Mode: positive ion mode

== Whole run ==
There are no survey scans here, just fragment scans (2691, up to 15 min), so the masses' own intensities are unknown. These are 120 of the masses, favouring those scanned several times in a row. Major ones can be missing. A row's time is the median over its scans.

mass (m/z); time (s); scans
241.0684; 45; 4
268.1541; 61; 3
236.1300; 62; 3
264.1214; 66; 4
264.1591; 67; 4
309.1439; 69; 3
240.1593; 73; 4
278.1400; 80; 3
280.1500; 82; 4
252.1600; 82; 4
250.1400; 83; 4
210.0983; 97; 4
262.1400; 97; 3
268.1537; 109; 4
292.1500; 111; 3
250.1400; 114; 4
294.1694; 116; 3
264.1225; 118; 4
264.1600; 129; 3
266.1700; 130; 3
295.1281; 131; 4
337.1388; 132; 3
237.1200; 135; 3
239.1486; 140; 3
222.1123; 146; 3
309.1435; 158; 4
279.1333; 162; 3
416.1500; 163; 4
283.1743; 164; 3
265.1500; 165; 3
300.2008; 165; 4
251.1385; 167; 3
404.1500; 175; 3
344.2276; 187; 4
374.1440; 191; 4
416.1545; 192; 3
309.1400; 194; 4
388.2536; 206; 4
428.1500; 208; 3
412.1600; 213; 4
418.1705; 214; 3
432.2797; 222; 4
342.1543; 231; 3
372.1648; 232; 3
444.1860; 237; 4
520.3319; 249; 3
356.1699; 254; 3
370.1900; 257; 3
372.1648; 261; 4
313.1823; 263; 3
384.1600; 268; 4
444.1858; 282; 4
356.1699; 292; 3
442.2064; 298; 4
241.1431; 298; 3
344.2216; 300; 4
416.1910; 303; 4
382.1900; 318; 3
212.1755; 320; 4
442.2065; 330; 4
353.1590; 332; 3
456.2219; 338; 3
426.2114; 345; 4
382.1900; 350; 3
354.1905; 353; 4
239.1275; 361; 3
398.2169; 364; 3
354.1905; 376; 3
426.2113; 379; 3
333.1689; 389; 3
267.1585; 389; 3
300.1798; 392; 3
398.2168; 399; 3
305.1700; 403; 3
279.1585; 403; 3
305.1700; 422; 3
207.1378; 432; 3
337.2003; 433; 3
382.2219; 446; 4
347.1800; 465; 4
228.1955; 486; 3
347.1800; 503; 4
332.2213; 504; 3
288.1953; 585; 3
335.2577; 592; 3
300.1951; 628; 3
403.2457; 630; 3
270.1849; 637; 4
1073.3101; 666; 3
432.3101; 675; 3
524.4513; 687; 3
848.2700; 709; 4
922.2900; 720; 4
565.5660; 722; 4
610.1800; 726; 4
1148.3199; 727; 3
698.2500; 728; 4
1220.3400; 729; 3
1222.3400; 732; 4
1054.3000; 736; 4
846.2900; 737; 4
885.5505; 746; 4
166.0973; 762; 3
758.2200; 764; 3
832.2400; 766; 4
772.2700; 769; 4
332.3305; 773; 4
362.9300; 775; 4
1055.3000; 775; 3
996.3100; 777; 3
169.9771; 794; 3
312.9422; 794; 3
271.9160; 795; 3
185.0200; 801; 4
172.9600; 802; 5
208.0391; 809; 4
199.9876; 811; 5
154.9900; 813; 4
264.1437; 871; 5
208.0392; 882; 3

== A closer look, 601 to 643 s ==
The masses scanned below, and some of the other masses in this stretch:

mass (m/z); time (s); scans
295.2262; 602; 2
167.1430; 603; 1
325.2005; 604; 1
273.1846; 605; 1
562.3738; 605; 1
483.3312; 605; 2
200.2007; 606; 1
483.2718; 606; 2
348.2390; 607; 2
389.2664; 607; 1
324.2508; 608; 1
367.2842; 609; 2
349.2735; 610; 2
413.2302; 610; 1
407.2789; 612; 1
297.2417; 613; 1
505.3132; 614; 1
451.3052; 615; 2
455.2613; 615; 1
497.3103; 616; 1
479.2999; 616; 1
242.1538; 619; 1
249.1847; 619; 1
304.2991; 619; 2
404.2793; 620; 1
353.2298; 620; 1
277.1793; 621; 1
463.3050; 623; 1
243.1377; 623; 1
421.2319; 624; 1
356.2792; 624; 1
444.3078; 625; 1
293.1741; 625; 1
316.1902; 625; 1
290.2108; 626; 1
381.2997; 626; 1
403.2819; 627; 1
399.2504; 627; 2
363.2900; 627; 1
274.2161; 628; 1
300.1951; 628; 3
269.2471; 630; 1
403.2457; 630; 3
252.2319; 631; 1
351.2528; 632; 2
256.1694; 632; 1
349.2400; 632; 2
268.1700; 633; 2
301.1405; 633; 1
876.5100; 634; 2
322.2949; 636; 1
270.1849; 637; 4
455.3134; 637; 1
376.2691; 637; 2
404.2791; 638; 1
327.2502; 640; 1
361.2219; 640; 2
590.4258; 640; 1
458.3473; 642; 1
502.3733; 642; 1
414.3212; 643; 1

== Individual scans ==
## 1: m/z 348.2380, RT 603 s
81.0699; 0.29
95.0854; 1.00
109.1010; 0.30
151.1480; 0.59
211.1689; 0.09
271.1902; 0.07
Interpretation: The ion is C17H34NO6+.

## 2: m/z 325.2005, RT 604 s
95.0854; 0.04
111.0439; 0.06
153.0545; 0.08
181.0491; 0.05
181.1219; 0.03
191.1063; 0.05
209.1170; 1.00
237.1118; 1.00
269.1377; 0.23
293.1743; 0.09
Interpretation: Ion C18H29O5+, likely [M+H]+ of C18H28O5; structure open.

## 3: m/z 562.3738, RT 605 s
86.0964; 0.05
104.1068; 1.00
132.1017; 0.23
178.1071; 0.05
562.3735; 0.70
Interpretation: [M+H]+ of C32H51NO7; a weak lead is LDGCC 22:6, CCC=CCC=CCC=CCC=CCC=CCC=CCCC(=O)OCC(O)COC(OCC[N+](C)(C)C)C(=O)[O-] or something close to it.

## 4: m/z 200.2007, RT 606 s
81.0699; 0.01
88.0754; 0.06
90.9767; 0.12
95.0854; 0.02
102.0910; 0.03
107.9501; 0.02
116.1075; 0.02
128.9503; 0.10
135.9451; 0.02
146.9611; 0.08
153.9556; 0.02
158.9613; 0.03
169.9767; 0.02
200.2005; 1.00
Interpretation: Ion formula probably C12H26NO+.

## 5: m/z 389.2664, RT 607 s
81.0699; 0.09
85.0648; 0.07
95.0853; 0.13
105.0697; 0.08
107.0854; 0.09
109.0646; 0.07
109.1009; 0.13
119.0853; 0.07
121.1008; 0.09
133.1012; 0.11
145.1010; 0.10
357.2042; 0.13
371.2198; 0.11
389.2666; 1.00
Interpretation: The ion is C22H38NaO4+. Another ion of the same compound would help confirm this.

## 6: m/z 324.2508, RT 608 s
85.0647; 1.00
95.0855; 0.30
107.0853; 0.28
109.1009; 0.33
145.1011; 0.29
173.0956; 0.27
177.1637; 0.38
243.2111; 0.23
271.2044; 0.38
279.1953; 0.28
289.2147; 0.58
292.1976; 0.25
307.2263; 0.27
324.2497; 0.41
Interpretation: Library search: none. Formula: undetermined. Losses from the precursor: H2O + NH3 to 289.2147. Small ions: 109.1009 C8H13+, 107.0853 C8H11+, 95.0855 C7H11+, 85.0647 C5H9O+.

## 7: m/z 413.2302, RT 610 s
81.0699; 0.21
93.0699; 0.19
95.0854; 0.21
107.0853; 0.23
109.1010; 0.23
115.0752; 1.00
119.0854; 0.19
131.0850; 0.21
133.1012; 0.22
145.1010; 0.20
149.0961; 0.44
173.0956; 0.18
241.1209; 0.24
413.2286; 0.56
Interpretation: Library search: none. Ranked ion formulas (unconfirmed): C25H33O5+, score 0.30. Small ions: 149.0961 C10H13O+, 115.0752 C6H11O2+, 109.1010 C8H13+, 107.0853 C8H11+, 81.0699 C6H9+.

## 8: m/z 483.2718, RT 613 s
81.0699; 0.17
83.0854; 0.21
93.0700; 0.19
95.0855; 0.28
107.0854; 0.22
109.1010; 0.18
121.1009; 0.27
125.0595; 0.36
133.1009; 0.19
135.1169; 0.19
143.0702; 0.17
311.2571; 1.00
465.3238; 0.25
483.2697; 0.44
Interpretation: Ion C22H44O9P+, likely [M+H]+ of C22H43O9P; structure open. Class: Glycerophospholipids.

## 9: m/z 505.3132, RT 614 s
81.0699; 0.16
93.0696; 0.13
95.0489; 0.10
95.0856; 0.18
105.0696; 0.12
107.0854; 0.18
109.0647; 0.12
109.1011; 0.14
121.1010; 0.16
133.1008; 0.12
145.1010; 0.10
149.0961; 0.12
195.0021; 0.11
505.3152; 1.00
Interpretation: Ion C27H46NaO7+, likely [M+Na]+ of C27H46O7; structure open.

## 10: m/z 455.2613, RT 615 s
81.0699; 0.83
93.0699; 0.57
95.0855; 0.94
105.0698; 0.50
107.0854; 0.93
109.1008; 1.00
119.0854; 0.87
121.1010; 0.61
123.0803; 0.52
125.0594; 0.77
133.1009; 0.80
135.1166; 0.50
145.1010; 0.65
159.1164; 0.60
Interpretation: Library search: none. Formula: undetermined. Small ions: 119.0854 C9H11+, 109.1008 C8H13+, 107.0854 C8H11+, 95.0855 C7H11+, 81.0699 C6H9+.

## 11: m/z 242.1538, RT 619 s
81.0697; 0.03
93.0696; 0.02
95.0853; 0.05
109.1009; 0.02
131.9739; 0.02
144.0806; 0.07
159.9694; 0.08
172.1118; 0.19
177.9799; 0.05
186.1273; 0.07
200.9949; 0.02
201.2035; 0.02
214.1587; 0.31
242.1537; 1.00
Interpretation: The ion is C16H20NO+.

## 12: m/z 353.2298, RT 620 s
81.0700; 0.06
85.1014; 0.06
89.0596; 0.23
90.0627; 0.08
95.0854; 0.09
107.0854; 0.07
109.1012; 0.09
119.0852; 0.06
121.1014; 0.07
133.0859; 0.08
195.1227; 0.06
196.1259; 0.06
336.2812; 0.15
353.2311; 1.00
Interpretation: Ion formula probably C20H33O5+.

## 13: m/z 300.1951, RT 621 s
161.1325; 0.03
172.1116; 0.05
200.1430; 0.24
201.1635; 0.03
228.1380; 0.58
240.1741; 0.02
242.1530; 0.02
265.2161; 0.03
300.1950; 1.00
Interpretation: Ion formula probably C19H26NO2+.

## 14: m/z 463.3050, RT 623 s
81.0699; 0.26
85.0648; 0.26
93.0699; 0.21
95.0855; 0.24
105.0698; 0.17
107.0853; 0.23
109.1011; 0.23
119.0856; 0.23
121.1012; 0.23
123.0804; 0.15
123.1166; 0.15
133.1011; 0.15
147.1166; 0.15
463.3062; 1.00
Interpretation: Ion formula probably C27H43O6+. This scan alone may not settle the call.

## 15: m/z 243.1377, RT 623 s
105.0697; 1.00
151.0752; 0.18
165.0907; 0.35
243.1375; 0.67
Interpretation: The ion is C16H19O2+. Class: Stilbenes.

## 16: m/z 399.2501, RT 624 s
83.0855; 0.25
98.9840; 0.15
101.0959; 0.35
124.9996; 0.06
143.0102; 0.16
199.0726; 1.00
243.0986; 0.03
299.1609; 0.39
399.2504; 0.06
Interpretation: [M+H]+, C18H39O7P, CCCCOCCOP(=O)(OCCOCCCC)OCCOCCCC, Tri(butoxyethyl)phosphate [level 2]. (Organic acids and derivatives / Organic phosphoric acids and derivatives)

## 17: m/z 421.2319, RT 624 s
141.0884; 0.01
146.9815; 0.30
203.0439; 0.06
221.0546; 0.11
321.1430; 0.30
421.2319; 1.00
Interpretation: Appears at about the same time as scan 16, and together they fit one molecule, C18H39O7P, as [M+H]+ there and [M+Na]+ here. The ion is then C18H39NaO7P+.
Candidates for C18H39O7P [M+Na]+, with the chance of each:
- Tri(butoxyethyl)phosphate, CCCCOCCOP(=O)(OCCOCCCC)OCCOCCCC (0.17)
- other (0.83)

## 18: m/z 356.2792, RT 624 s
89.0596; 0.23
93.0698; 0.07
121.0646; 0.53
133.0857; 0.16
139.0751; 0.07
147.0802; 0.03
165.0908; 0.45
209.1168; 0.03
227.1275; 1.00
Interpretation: The ion is C20H38NO4+. Class: Benzene and substituted derivatives.

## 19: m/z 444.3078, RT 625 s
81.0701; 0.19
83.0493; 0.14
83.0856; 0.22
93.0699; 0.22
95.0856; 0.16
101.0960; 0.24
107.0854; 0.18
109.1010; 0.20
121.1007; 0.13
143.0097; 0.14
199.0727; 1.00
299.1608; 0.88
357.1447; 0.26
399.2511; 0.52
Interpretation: Ion C20H47NO7P+, likely [M+NH4]+ of C20H43O7P; structure open. This scan alone may not settle the call.

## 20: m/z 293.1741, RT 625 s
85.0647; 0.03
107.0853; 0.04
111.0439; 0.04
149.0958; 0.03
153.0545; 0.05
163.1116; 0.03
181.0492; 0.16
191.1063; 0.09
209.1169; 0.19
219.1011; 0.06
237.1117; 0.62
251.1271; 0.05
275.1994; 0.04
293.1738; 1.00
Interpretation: Ion C17H25O4+, likely [M+H]+ of C17H24O4; structure open.

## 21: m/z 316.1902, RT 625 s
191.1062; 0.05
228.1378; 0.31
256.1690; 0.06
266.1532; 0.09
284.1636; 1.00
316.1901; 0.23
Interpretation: Ion C19H26NO3+, likely [M+H]+ of C19H25NO3; structure open.

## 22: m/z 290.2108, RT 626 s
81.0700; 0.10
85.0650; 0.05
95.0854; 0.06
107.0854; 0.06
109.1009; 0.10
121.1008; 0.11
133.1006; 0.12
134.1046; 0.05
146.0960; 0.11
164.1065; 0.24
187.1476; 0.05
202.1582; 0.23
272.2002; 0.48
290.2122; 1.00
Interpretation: Ion C18H28NO2+, likely [M+H]+ of C18H27NO2; structure open.
Candidates for C18H27NO2 [M+H]+, with the chance of each:
- Alifedrine, CC(NCCC(=O)C1CCCCC1)C(O)c1ccccc1 (0.10)
- other (0.90)

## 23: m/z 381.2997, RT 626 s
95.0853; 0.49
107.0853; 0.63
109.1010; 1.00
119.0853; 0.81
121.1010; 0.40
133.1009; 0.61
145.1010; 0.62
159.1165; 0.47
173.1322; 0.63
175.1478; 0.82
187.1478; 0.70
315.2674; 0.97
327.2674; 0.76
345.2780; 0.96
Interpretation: The ion is C23H41O4+.

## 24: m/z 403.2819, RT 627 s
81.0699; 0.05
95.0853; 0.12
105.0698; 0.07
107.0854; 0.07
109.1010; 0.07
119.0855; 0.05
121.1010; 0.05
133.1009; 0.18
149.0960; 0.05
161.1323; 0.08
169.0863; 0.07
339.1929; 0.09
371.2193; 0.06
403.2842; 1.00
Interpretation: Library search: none. Formula: undetermined. Small ions: 169.0863 C9H13O3+, 161.1323 C12H17+, 107.0854 C8H11+, 105.0698 C8H9+, 95.0853 C7H11+.

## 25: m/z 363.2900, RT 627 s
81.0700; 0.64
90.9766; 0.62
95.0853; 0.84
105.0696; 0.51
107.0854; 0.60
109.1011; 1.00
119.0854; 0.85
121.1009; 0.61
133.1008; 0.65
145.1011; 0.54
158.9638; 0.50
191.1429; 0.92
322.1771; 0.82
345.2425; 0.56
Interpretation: Ion formula probably C23H39O3+. This scan alone may not settle the call.

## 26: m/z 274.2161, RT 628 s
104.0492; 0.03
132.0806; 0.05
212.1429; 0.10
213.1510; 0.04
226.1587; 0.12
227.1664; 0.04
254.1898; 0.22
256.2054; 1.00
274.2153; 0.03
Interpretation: Ion formula probably C18H28NO+.

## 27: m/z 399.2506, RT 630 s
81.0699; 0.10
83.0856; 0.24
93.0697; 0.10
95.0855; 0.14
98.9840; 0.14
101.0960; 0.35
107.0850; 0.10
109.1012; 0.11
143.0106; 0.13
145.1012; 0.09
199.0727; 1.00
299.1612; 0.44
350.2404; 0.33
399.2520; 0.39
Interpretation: [M+H]+ of C18H39O7P, probably Tri(butoxyethyl)phosphate, CCCCOCCOP(=O)(OCCOCCCC)OCCOCCCC. Class: Organic phosphoric acids and derivatives.
Candidates for C18H39O7P [M+H]+, with the chance of each:
- Tri(butoxyethyl)phosphate, CCCCOCCOP(=O)(OCCOCCCC)OCCOCCCC (0.78)
- tris(6-hydroxyhexyl) phosphate, O=P(OCCCCCCO)(OCCCCCCO)OCCCCCCO (0.05)
- other (0.17)

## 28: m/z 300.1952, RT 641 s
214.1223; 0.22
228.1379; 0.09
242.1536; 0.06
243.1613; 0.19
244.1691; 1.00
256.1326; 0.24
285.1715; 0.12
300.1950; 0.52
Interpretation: Ion C19H26NO2+, likely [M+H]+ of C19H25NO2; structure open.

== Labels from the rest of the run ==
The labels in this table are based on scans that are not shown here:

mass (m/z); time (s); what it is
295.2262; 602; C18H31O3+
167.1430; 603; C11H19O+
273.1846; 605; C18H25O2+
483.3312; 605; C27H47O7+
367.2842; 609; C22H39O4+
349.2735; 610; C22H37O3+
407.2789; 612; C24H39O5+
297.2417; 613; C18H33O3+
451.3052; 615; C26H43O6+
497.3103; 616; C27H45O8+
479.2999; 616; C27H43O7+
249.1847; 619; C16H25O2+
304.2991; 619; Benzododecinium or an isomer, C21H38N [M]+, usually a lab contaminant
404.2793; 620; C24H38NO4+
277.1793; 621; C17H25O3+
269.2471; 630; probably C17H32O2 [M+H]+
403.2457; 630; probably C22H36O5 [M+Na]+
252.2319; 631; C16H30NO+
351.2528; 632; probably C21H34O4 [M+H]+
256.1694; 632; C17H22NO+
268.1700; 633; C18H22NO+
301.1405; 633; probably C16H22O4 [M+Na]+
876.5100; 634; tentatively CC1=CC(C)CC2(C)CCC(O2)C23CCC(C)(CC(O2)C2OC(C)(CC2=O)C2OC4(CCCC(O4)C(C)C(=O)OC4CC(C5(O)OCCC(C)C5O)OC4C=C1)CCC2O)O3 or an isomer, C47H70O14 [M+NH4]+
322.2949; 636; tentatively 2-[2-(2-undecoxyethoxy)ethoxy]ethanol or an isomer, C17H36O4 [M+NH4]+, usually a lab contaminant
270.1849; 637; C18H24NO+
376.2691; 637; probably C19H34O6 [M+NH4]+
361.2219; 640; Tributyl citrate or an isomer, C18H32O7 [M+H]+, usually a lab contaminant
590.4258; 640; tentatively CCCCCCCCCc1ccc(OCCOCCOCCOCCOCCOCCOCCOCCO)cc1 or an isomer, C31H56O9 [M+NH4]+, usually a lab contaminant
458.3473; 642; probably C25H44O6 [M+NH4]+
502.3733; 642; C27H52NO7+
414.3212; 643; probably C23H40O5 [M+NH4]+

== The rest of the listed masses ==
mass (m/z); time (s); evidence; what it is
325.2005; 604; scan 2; probably C18H28O5 [M+H]+
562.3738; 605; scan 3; tentatively LDGCC 22:6 or an isomer, C32H51NO7 [M+H]+
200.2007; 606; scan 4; tentatively C12H26NO+
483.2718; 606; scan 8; probably C22H43O9P [M+H]+
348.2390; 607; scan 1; C17H34NO6+
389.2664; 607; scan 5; probably C22H38NaO4+
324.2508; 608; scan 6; unknown
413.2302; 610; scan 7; unknown
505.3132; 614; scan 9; probably C27H46O7 [M+Na]+
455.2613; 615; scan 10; unknown
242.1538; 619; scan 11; C16H20NO+
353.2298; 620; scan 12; tentatively C20H33O5+
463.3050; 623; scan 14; tentatively C27H43O6+
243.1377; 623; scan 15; C16H19O2+
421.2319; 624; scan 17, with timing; probably [M+Na]+ of the molecule that gives 399.2504 (putatively Tri(butoxyethyl)phosphate), usually a lab contaminant
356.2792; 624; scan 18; C20H38NO4+
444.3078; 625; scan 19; probably C20H43O7P [M+NH4]+
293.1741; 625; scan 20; probably C17H24O4 [M+H]+
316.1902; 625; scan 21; probably C19H25NO3 [M+H]+
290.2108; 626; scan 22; probably C18H27NO2 [M+H]+
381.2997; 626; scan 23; C23H41O4+
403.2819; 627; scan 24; unknown
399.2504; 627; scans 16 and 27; putatively Tri(butoxyethyl)phosphate, C18H39O7P [M+H]+, usually a lab contaminant
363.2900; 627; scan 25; tentatively C23H39O3+
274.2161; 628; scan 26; tentatively C18H28NO+
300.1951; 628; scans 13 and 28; probably C19H25NO2 [M+H]+
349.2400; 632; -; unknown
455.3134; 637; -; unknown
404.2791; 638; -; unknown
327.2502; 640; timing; probably [M+Na]+ of the molecule that gives 322.2949 (tentatively 2-[2-(2-undecoxyethoxy)ethoxy]ethanol or an isomer), usually a lab contaminant

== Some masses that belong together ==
- At 627 s, 2 masses probably come from one molecule, putatively Tri(butoxyethyl)phosphate (C18H39O7P), usually a lab contaminant: 399.2504 [M+H]+ and 421.2319 [M+Na]+.
- At 636 s, 2 masses probably come from one molecule, tentatively 2-[2-(2-undecoxyethoxy)ethoxy]ethanol or an isomer (C17H36O4), usually a lab contaminant: 322.2949 [M+NH4]+ and 327.2502 [M+Na]+.